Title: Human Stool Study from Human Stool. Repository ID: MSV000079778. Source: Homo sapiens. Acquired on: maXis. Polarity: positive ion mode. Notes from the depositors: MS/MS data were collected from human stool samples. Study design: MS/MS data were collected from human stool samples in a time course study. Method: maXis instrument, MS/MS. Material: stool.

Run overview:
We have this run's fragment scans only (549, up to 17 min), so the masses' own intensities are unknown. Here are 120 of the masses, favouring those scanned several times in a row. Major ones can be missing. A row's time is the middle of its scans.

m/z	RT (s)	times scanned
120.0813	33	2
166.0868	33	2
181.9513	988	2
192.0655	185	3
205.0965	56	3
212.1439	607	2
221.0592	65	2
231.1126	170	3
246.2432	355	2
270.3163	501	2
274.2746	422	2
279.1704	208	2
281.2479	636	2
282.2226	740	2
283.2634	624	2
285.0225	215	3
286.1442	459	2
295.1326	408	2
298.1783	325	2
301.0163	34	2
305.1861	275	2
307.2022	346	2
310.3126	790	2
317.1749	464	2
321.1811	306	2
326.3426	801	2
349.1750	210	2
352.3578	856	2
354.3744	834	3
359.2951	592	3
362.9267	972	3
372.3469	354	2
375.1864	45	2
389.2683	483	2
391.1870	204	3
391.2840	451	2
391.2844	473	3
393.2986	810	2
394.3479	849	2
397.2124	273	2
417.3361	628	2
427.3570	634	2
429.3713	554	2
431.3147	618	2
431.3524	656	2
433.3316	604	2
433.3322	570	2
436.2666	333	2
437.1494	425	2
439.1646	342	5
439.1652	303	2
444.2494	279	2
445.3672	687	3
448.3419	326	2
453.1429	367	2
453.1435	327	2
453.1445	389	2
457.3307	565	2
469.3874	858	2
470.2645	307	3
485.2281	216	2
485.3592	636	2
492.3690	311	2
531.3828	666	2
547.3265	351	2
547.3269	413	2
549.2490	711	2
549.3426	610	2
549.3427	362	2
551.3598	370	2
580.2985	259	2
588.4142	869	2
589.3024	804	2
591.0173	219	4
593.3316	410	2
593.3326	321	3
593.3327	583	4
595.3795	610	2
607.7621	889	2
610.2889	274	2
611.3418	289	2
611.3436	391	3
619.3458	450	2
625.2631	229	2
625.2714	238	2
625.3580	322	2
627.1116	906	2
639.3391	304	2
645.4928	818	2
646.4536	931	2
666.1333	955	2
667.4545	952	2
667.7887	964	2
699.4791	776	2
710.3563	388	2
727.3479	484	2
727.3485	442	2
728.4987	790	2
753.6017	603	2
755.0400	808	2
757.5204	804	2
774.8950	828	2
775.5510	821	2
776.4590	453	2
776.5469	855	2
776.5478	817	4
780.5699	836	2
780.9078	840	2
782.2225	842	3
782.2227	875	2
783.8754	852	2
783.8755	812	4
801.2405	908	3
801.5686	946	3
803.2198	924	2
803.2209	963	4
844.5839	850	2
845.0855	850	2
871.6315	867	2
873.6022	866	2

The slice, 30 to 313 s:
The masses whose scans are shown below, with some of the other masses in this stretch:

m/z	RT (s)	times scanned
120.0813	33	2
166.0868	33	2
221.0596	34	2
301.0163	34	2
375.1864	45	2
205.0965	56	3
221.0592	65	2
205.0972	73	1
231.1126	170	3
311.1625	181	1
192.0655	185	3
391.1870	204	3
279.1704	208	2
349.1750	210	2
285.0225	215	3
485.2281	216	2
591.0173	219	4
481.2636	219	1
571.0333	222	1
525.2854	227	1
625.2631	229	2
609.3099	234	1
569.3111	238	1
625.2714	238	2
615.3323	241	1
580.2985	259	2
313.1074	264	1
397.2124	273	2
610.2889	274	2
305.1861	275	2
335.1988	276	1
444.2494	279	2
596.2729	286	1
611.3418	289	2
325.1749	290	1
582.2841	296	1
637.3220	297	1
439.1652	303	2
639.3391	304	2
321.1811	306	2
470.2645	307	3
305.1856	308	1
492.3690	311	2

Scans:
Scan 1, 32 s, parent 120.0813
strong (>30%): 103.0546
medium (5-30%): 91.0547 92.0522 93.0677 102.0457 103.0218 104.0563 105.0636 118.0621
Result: Ion formula C8H10N+; adduct and structure open. This scan alone may not settle the call. Confidence 0.98.
Peaks: 91.0547: C7H7+ (loss of CH3N) | 103.0546: C8H7+ (loss of NH3)

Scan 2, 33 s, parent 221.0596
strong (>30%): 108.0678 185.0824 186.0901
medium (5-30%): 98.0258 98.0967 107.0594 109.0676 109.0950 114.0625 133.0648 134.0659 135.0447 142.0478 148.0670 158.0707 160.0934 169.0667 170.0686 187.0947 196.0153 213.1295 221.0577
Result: C10H10ClN4+; most likely C10H9ClN4 as [M+H]+. No structure assigned. This scan alone may not settle the call. Confidence 0.90.
Candidates for C10H9ClN4 [M+H]+, with the chance of each: 4-N-(6-chloropyridazin-3-yl)benzene-1,4-diamine, Nc1ccc(Nc2ccc(Cl)nn2)cc1 (0.26) | 4-N-(5-chloropyrimidin-2-yl)benzene-1,4-diamine, Nc1ccc(Nc2ncc(Cl)cn2)cc1 (0.04) | Nc1ccc(Nc2nccc(Cl)n2)cc1 (in silico) (0.03) | not listed (0.67)
Peaks: 107.0594: C6H7N2+ | 158.0707: C9H8N3+ (loss of CH2ClN) | 185.0824: C10H9N4+ (loss of HCl) | 221.0577: precursor

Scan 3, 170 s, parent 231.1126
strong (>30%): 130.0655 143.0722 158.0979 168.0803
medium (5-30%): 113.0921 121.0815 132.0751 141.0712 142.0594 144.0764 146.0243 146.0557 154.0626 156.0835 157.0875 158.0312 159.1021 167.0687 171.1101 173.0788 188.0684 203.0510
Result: [M+H]+ of C13H14N2O2; best candidate, uncertain: Tetrahydroharman-3-carboxylic acid, CC1NC(C(=O)O)Cc2c1[nH]c1ccccc21. Confidence 0.69.
Candidates for C13H14N2O2 [M+H]+, with the chance of each: Tetrahydroharman-3-carboxylic acid, CC1NC(C(=O)O)Cc2c1[nH]c1ccccc21 (0.69) | CC1c2c([nH]c3ccccc23)CNC1C(=O)O (0.04) | not listed (0.27)
Peaks: 130.0655: C9H8N+ | 141.0712: C11H9+ (loss of C2H6N2O2) | 158.0979: C11H12N+ (loss of C2H3NO2) | 168.0803: C12H10N+ (loss of CH5NO2) | 188.0684: C11H10NO2+ (loss of C2H5N)

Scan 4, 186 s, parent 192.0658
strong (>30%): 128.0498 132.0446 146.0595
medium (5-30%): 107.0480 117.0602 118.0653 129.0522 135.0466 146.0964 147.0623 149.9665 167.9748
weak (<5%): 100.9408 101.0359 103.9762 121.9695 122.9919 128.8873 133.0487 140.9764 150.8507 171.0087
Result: C10H10NO3+; most likely C10H9NO3 as [M+H]+. No structure assigned. This scan alone may not settle the call. Confidence 0.84.
Candidates for C10H9NO3 [M+H]+, with the chance of each: (2-oxo-2,3-dihydro-1H-indol-3-yl)acetic acid, O=C(O)CC1C(O)=Nc2ccccc21 (0.12) | 2-oxo-1,2,3,4-tetrahydroquinoline-4-carboxylic acid, O=C(O)C1CC(O)=Nc2ccccc21 (0.03) | not listed (0.85)
Peaks: 107.0480: C7H7O+ (loss of C3H3NO2) | 118.0653: C8H8N+ (loss of C2H2O3) | 128.0498: C9H6N+ (loss of CH2O2 + H2O) | 132.0446: C8H6NO+ (loss of C2H4O2) | 146.0595: C9H8NO+ (loss of CH2O2)

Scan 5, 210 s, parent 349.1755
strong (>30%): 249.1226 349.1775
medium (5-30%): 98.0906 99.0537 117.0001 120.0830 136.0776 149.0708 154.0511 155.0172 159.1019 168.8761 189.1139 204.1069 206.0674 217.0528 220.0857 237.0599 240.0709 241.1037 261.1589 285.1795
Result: Ion formula probably C18H25N2O5+. This ion alone may not settle the call.

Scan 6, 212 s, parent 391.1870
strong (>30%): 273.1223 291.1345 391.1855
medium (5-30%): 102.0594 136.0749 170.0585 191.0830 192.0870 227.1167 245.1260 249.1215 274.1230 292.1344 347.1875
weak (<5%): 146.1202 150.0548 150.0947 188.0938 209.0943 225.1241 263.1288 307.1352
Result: Tentative formulas, best first: C20H27N2O6+, score 0.38.

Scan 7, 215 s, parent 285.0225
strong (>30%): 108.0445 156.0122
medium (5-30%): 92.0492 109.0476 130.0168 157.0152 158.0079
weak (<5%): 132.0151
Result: [M+H]+ of C10H9ClN4O2S, probably Sulfachloropyridazine, Nc1ccc(S(=O)(=O)Nc2ccc(Cl)nn2)cc1. Confidence 0.80.
Candidates for C10H9ClN4O2S [M+H]+, with the chance of each: Sulfachloropyridazine, Nc1ccc(S(=O)(=O)Nc2ccc(Cl)nn2)cc1 (0.80) | Sulfaclozine, Nc1ccc(S(=O)(=O)Nc2cncc(Cl)n2)cc1 (0.06) | not listed (0.14)
Peaks: 92.0492: C6H6N+ | 108.0445: C6H6NO+ | 130.0168: C4H5ClN3+ | 156.0122: C6H6NO2S+

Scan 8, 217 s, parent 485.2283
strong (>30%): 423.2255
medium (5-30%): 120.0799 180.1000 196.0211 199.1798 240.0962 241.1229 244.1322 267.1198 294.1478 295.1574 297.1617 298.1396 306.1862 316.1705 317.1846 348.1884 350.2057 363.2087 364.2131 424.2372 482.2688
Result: Tentative formulas, best first: C26H33N2O7+, score 0.08.

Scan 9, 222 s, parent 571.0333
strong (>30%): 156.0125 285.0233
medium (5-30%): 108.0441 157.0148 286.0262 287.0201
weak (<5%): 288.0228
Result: Tentative formulas, best first: C15H22N2NaO16P2+, score 0.09.

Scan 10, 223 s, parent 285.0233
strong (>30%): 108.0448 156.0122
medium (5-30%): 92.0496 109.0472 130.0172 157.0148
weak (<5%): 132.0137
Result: [M+H]+ of C10H9ClN4O2S, probably Sulfachloropyridazine, Nc1ccc(S(=O)(=O)Nc2ccc(Cl)nn2)cc1. Confidence 0.84.
Candidates for C10H9ClN4O2S [M+H]+, with the chance of each: Sulfachloropyridazine, Nc1ccc(S(=O)(=O)Nc2ccc(Cl)nn2)cc1 (0.84) | Sulfaclozine, Nc1ccc(S(=O)(=O)Nc2cncc(Cl)n2)cc1 (0.06) | not listed (0.10)
Peaks: 92.0496: C6H6N+ | 108.0448: C6H6NO+ | 130.0172: C4H5ClN3+ | 156.0122: C6H6NO2S+

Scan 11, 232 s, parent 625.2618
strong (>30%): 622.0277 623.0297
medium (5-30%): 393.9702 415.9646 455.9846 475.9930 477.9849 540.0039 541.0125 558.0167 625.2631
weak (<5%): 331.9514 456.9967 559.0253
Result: Ion formula probably C36H37N2O8+. Much of the strong signal is not assigned to this ion.

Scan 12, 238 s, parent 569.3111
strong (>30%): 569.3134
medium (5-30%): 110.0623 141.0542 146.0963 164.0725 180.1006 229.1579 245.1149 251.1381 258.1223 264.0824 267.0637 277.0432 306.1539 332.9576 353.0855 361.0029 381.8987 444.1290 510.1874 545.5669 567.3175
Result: Ion formula probably C24H50NaO13+. This ion alone may not settle the call.

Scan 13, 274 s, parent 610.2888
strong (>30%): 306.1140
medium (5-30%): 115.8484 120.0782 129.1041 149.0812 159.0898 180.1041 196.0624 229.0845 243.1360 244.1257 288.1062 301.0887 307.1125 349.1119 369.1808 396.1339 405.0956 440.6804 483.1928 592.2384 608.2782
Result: Fragments with one fitting formula: 129.1041 C6H13N2O+.

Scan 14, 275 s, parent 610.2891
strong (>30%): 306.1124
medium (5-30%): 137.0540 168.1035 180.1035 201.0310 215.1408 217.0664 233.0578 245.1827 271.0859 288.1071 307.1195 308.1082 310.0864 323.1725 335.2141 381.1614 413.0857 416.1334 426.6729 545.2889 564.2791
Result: Ion formula probably C36H40N3O6+. Confidence 0.54.
Peaks: 137.0540: C3H9N2O4+ | 168.1035: C9H14NO2+ | 180.1035: C10H14NO2+ | 217.0664: C16H9O+ | 271.0859: C18H11N2O+ | 306.1124: C19H16NO3+ | 308.1082: C22H14NO+ | 310.0864: C21H12NO2+ | 381.1614: C25H21N2O2+

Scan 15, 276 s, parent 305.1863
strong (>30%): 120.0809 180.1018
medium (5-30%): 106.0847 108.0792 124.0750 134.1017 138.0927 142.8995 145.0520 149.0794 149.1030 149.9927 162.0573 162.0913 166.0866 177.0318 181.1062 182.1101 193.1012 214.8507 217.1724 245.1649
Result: Ion formula C17H25N2O3+; adduct and structure open. This scan alone may not settle the call. Confidence 0.96.
Peaks: 106.0847: C4H12NO2+ | 108.0792: C7H10N+ | 120.0809: C8H10N+ | 124.0750: C7H10NO+ | 138.0927: C8H12NO+ | 162.0913: C10H12NO+ | 166.0866: C9H12NO2+ | 180.1018: C10H14NO2+ | 193.1012: C15H13+ | 217.1724: C14H21N2+ (loss of C3H4O3) | 245.1649: C15H21N2O+ (loss of C2H4O2)

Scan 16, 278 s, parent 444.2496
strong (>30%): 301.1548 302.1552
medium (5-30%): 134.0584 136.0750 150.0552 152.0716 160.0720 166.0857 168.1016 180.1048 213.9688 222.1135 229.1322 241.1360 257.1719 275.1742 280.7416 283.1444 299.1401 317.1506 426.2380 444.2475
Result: Neutral losses: H2O to 426.2380. Tentative formulas, best first: C22H39NO6P+, score 0.80. Top candidate: [M+H]+ of C22H38NO6P. Under C22H39NO6P+: peaks explained: 426.2380 C22H37NO5P+, 317.1506 C15H26O5P+, 301.1548 C15H26O4P+, 299.1401 C15H24O4P+, 283.1444 C15H24O3P+, 275.1742 C14H28O3P+, 222.1135 C12H16NO3+, 168.1016 C9H14NO2+, 166.0857 C9H12NO2+, 152.0716 C8H10NO2+, 150.0552 C8H8NO2+, 136.0750 C8H10NO+, 134.0584 C8H8NO+.

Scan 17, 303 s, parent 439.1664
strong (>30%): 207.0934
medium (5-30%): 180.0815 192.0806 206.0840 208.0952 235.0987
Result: Tentatively CC(O)CCc1nc(Cl)c(CO)n1Cc1ccc(-c2ccccc2-c2nn[nH]n2)cc1 or a related isomer (C22H23ClN6O2, [M+H]+). Confidence 0.52.
Candidates for C22H23ClN6O2 [M+H]+, with the chance of each: CC(O)CCc1nc(Cl)c(CO)n1Cc1ccc(-c2ccccc2-c2nn[nH]n2)cc1 (0.24) | CCCC(O)c1nc(Cl)c(CO)n1Cc1ccc(-c2ccccc2-c2nn[nH]n2)cc1 (0.06) | not listed (0.70)
Peaks: 180.0815: C13H10N+

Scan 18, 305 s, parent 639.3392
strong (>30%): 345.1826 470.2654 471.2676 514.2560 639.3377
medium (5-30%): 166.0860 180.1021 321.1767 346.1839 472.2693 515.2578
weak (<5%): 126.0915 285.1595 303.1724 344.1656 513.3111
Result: Ion formula probably C34H47N4O8+. Confidence 0.66.
Peaks: 126.0915: C7H12NO+ | 166.0860: C9H12NO2+ | 180.1021: C10H14NO2+ | 285.1595: C17H21N2O2+ | 321.1767: C12H25N4O6+ | 344.1656: C23H22NO2+ | 639.3377: precursor

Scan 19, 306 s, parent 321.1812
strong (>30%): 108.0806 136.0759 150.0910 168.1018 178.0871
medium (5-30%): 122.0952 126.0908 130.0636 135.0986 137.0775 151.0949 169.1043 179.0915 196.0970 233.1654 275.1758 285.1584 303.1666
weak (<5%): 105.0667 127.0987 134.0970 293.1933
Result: C17H25N2O4+; most likely C17H24N2O4 as [M+H]+. No structure assigned. Confidence 0.88.
Peaks: 105.0667: C3H9N2O2+ | 108.0806: C7H10N+ | 122.0952: C8H12N+ | 126.0908: C7H12NO+ | 130.0636: C9H8N+ | 134.0970: C9H12N+ | 136.0759: C8H10NO+ | 150.0910: C9H12NO+ | 168.1018: C9H14NO2+ | 178.0871: C10H12NO2+ | 196.0970: C10H14NO3+ | 233.1654: C14H21N2O+ (loss of C3H4O3) | 275.1758: C16H23N2O2+ (loss of CH2O2) | 285.1584: C17H21N2O2+ (loss of 2 H2O)

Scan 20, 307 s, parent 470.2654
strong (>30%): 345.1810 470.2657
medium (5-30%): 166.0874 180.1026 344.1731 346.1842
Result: Tentative formulas, best first: C26H36N3O5+, score 0.29; C23H40N3O5S+, score 0.10.

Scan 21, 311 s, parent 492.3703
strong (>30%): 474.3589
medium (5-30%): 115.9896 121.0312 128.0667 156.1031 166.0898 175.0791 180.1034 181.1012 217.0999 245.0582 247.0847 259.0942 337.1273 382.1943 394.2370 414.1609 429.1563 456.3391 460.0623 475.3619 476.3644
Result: C29H50NO5+; most likely C29H49NO5 as [M+H]+. No structure assigned. This scan alone may not settle the call. Confidence 0.84.
Peaks: 156.1031: C8H14NO2+ | 180.1034: C10H14NO2+ | 181.1012: C14H13+ | 217.0999: C17H13+ | 259.0942: C15H15O4+ | 474.3589: C29H48NO4+ (loss of H2O)

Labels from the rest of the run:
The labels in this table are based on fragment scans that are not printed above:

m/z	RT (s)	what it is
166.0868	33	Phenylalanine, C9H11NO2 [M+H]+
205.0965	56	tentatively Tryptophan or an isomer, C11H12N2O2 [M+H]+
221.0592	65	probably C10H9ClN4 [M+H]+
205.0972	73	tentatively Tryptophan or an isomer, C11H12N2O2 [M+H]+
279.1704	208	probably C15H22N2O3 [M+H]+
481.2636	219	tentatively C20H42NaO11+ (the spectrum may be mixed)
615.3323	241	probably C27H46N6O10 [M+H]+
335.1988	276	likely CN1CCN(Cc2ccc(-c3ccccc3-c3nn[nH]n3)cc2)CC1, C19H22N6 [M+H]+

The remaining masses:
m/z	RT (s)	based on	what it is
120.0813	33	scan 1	probably C8H10N+
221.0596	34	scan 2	probably C10H9ClN4 [M+H]+
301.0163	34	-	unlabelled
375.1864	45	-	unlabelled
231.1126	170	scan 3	tentatively Tetrahydroharman-3-carboxylic acid, C13H14N2O2 [M+H]+
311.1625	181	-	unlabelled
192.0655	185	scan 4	probably C10H9NO3 [M+H]+
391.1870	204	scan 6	unlabelled
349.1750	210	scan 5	tentatively C18H25N2O5+
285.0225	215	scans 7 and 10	likely Sulfachloropyridazine, C10H9ClN4O2S [M+H]+, often an added standard
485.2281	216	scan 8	unlabelled
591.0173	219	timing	probably [2M+Na]+ of the molecule that gives 285.0225 (likely Sulfachloropyridazine), often an added standard
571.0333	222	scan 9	unlabelled
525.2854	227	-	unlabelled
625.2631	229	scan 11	tentatively C36H37N2O8+ (the spectrum may be mixed)
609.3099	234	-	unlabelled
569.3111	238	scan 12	tentatively C24H50NaO13+
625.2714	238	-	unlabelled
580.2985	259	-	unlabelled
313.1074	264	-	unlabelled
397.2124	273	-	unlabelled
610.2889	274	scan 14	tentatively C36H40N3O6+
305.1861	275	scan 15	probably C17H25N2O3+
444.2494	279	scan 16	unlabelled
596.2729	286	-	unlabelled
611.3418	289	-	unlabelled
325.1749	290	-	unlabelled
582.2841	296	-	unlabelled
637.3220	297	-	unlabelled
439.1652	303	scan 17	tentatively CC(O)CCc1nc(Cl)c(CO)n1Cc1ccc(-c2ccccc2-c2nn[nH]n2)cc1 or an isomer, C22H23ClN6O2 [M+H]+
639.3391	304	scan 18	tentatively C34H47N4O8+
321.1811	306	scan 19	probably C17H24N2O4 [M+H]+
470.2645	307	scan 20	unlabelled
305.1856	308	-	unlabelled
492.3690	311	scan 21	probably C29H49NO5 [M+H]+

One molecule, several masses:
- At 215 s, 2 masses probably come from one molecule, likely Sulfachloropyridazine (C10H9ClN4O2S), often an added standard: 285.0225 [M+H]+ and 591.0173 [2M+Na]+.